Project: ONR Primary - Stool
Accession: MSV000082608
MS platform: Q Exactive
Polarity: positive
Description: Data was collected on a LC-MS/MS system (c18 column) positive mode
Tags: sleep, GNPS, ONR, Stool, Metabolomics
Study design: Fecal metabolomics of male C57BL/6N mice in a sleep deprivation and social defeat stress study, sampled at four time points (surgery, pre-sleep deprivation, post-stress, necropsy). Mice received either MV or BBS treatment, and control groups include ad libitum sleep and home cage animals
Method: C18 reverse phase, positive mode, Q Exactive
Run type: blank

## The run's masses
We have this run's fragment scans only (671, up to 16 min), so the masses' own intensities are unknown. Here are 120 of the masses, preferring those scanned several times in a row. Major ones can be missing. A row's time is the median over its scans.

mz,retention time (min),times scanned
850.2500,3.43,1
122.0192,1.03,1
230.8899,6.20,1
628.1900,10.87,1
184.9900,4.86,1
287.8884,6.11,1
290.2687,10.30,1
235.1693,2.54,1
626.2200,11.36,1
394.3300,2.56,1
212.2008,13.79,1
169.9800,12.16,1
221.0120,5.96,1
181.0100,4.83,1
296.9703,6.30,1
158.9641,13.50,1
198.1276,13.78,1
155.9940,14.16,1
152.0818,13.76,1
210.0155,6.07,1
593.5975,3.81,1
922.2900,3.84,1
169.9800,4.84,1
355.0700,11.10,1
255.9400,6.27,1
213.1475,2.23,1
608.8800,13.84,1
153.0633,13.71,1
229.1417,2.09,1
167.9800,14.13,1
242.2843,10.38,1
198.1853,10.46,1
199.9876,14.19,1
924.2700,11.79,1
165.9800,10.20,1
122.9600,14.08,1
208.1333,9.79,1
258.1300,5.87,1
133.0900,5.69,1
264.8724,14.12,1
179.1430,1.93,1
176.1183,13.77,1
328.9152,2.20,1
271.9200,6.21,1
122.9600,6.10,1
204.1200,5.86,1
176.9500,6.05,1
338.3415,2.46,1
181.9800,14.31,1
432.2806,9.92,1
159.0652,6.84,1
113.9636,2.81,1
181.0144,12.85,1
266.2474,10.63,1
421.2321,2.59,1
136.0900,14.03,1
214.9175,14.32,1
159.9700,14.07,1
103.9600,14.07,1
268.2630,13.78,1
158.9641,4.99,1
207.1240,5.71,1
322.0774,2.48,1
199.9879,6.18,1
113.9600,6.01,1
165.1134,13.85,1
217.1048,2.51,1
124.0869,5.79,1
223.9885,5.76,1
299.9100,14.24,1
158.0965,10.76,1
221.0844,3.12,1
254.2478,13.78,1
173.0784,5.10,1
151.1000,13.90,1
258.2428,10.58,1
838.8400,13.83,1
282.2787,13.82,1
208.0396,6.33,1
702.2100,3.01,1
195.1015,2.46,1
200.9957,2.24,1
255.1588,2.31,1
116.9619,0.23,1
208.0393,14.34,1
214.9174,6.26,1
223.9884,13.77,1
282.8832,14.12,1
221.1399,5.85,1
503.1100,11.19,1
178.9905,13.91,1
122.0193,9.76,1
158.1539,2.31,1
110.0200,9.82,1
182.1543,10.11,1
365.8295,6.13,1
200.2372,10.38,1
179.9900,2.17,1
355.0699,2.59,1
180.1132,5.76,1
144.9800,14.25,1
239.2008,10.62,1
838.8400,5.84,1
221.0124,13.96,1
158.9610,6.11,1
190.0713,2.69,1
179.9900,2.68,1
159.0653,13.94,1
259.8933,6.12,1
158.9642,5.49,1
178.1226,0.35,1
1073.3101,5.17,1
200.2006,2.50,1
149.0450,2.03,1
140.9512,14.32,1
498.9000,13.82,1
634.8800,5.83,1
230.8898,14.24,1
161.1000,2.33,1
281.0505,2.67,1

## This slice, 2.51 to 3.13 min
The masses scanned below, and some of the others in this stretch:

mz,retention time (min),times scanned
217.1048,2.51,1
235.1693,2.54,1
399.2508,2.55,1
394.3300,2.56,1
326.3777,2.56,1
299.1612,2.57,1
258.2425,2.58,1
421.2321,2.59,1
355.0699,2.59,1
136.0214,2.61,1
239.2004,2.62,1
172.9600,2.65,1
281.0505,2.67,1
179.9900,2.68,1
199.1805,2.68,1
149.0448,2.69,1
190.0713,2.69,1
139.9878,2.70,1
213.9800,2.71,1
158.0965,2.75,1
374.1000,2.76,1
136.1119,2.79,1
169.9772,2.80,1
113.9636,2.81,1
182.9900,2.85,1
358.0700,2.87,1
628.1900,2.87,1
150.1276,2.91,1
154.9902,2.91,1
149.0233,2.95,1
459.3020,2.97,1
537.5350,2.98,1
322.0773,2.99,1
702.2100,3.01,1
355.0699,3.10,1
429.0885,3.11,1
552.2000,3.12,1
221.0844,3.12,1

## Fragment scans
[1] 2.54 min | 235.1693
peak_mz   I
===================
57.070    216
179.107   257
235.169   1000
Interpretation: [M+H]+ of C15H22O2; a weak lead is 3,5-Ditert-butyl-4-hydroxybenzaldehyde, CC(C)(C)c1cc(C=O)cc(C(C)(C)C)c1O or something close to it. (p = 0.59).
Fragment ions:
- m/z 57.070 C4H9+
- m/z 179.107 C11H15O2+ (C4H8 lost)
- m/z 235.169 C15H23O2+ (precursor)
Structure candidates for C15H22O2 [M+H]+, most likely first:
- 3,5-Ditert-butyl-4-hydroxybenzaldehyde, CC(C)(C)c1cc(C=O)cc(C(C)(C)C)c1O 0.44
- 3,5-Di-tert-butylsalicylaldehyde, CC(C)(C)c1cc(C=O)c(O)c(C(C)(C)C)c1 0.06
- other 0.50

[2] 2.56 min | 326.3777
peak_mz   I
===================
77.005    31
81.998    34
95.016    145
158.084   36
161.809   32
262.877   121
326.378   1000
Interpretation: Ion formula probably C22H48N+. A better scan would help confirm this.

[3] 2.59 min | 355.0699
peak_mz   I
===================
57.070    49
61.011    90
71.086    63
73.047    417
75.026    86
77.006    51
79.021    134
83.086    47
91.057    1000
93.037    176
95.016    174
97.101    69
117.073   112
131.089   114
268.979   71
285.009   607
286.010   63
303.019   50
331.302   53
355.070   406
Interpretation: Reads as siloxane background ion. (p = 0.95)

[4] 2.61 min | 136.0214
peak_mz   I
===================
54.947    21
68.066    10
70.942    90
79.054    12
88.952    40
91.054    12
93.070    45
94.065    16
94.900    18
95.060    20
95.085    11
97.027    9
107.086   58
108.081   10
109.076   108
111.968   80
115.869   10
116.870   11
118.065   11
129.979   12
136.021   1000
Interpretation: Ion formula probably C7H6NS+. The call may need more than this one scan.

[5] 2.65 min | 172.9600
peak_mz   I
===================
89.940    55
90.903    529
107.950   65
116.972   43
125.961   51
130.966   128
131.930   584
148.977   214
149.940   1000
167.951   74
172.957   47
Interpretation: Reads as inorganic or metal-containing ion. (p = 0.80)

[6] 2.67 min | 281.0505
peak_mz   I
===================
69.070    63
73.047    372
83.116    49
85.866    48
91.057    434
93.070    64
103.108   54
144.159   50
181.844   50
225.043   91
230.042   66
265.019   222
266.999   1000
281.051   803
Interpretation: Reads as siloxane background ion. (p = 0.95)

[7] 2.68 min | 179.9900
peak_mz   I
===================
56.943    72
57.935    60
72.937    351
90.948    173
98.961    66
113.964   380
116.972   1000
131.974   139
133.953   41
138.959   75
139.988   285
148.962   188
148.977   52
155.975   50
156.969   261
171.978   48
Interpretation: Reads as inorganic or metal-containing ion. (p = 0.80)

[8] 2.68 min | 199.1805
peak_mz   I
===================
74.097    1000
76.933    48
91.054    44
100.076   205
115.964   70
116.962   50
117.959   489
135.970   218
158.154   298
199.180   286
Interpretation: Likely formula C11H22N2O ([M+H]+, ion C11H23N2O+). (p = 0.76). Likely class: Organic carbonic acids and derivatives.
Fragment ions:
- m/z 74.097 C4H12N+
- m/z 91.054 C7H7+
- m/z 100.076 C5H10NO+ (C6H13N lost)
- m/z 158.154 C9H20NO+ (C2H3N lost)
- m/z 199.180 C11H23N2O+ (precursor)
Structure candidates for C11H22N2O [M+H]+, most likely first:
- 3-cyclohexyl-1,1-diethylurea, CCN(CC)C(=O)NC1CCCCC1 0.30
- other 0.70

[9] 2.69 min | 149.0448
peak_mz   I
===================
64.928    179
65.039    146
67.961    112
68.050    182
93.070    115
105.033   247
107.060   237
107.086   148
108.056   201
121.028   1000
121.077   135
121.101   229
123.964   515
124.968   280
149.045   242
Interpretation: Unassigned.

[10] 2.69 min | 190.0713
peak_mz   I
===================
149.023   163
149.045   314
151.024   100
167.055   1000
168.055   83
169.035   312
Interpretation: Reads as siloxane background ion. (p = 0.95)

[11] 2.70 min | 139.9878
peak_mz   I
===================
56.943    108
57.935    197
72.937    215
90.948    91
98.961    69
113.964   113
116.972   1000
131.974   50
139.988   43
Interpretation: Reads as inorganic or metal-containing ion. (p = 0.80)

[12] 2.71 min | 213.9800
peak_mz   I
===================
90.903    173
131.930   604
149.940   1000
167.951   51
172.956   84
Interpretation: Reads as inorganic or metal-containing ion. (p = 0.80)

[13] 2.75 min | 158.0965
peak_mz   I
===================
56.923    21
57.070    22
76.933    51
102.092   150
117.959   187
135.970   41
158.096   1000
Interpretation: Reads as inorganic or metal-containing ion. A better scan would help confirm this. (p = 0.78)

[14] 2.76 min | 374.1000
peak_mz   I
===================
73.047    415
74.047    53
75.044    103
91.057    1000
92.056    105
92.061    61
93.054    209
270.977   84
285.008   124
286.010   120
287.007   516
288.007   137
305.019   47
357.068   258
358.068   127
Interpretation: No confident match or formula.

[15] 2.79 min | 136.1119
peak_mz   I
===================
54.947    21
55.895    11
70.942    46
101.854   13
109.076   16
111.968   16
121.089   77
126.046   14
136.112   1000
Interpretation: The ion is C9H14N+.

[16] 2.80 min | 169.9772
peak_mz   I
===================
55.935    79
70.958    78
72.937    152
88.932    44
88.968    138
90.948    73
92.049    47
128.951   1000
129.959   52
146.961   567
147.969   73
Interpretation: Reads as inorganic or metal-containing ion. (p = 0.80)

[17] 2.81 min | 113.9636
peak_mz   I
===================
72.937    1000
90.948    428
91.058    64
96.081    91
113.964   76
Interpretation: Reads as inorganic or metal-containing ion. (p = 0.65)

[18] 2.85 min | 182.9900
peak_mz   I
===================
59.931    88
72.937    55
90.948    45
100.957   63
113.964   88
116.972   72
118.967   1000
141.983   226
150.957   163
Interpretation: Reads as inorganic or metal-containing ion. (p = 0.80)

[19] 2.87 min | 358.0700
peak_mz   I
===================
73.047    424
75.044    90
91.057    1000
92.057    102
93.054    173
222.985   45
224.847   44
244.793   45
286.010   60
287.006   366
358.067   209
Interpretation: Not annotated.

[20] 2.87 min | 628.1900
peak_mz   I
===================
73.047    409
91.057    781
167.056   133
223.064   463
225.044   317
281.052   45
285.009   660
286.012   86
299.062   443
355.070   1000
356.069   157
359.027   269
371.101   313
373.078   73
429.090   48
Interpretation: Reads as siloxane background ion. (p = 0.95)

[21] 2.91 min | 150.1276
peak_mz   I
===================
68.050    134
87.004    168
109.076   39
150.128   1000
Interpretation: The ion is C10H16N+.

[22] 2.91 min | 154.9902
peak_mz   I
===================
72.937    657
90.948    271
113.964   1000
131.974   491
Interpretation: Reads as inorganic or metal-containing ion. (p = 0.80)

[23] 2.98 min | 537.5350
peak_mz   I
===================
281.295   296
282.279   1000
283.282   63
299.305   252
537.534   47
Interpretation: [M+H]+ of C34H68N2O2; a weak lead is N-[2-(hexadecanoylamino)ethyl]hexadecanamide, CCCCCCCCCCCCCCCC(=O)NCCNC(=O)CCCCCCCCCCCCCCC or something close to it. (p = 0.51).
Fragment ions:
- m/z 281.295 C18H37N2+
- m/z 282.279 C18H36NO+
- m/z 299.305 C18H39N2O+
- m/z 537.534 C34H69N2O2+ (precursor)
Structure candidates for C34H68N2O2 [M+H]+, most likely first:
- N-[2-(hexadecanoylamino)ethyl]hexadecanamide, CCCCCCCCCCCCCCCC(=O)NCCNC(=O)CCCCCCCCCCCCCCC 0.46
- other 0.54

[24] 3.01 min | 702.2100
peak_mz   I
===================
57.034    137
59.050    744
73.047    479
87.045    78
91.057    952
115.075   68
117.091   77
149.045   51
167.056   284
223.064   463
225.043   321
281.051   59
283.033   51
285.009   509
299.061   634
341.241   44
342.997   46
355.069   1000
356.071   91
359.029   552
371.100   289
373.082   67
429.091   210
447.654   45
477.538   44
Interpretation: Reads as siloxane background ion. (p = 0.95)

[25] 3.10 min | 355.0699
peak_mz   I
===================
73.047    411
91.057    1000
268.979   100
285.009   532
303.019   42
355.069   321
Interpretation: Reads as siloxane background ion. (p = 0.95)

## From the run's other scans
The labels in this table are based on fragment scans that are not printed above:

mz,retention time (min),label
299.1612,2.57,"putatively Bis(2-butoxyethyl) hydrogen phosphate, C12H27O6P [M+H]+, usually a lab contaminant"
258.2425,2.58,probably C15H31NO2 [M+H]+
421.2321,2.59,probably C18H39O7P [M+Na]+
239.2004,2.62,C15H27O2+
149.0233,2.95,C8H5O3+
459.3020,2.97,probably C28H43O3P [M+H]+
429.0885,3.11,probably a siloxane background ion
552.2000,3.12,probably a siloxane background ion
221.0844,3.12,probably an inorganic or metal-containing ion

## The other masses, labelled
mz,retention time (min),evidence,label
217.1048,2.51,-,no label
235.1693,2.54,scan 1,"tentatively 3,5-Ditert-butyl-4-hydroxybenzaldehyde or an isomer, C15H22O2 [M+H]+, usually a lab contaminant"
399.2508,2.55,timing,probably [M+H]+ of the molecule that gives 421.2321 (C18H39O7P)
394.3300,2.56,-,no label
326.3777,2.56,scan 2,tentatively C22H48N+
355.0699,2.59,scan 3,probably a siloxane background ion
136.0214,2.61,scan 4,tentatively C7H6NS+
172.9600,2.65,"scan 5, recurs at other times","probably an inorganic or metal-containing ion (perhaps background, or a peak's tail)"
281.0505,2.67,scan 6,probably a siloxane background ion
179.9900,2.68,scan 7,probably an inorganic or metal-containing ion
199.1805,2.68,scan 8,probably C11H22N2O [M+H]+
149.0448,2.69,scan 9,no label
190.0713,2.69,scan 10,probably a siloxane background ion
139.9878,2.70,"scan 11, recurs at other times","probably an inorganic or metal-containing ion (perhaps background, or a peak's tail)"
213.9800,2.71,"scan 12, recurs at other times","probably an inorganic or metal-containing ion (perhaps background, or a peak's tail)"
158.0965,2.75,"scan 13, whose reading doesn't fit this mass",no label
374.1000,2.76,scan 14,no label
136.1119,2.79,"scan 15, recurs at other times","probably C9H14N+ (perhaps background, or a peak's tail)"
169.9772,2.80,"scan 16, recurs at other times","probably an inorganic or metal-containing ion (perhaps background, or a peak's tail)"
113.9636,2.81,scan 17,probably an inorganic or metal-containing ion
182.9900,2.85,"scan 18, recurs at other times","probably an inorganic or metal-containing ion (perhaps background, or a peak's tail)"
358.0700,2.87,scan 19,no label
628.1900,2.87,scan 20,probably a siloxane background ion
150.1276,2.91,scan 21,probably C10H16N+
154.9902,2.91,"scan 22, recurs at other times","probably an inorganic or metal-containing ion (perhaps background, or a peak's tail)"
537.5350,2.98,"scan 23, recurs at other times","tentatively N-[2-(hexadecanoylamino)ethyl]hexadecanamide or an isomer, C34H68N2O2 [M+H]+, usually a lab contaminant (perhaps background, or a peak's tail)"
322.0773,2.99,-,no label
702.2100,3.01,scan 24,probably a siloxane background ion
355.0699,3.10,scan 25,probably a siloxane background ion

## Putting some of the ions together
- At 2.59 min, 2 masses probably come from one molecule, C18H39O7P: 421.2321 [M+Na]+ and 399.2508 [M+H]+.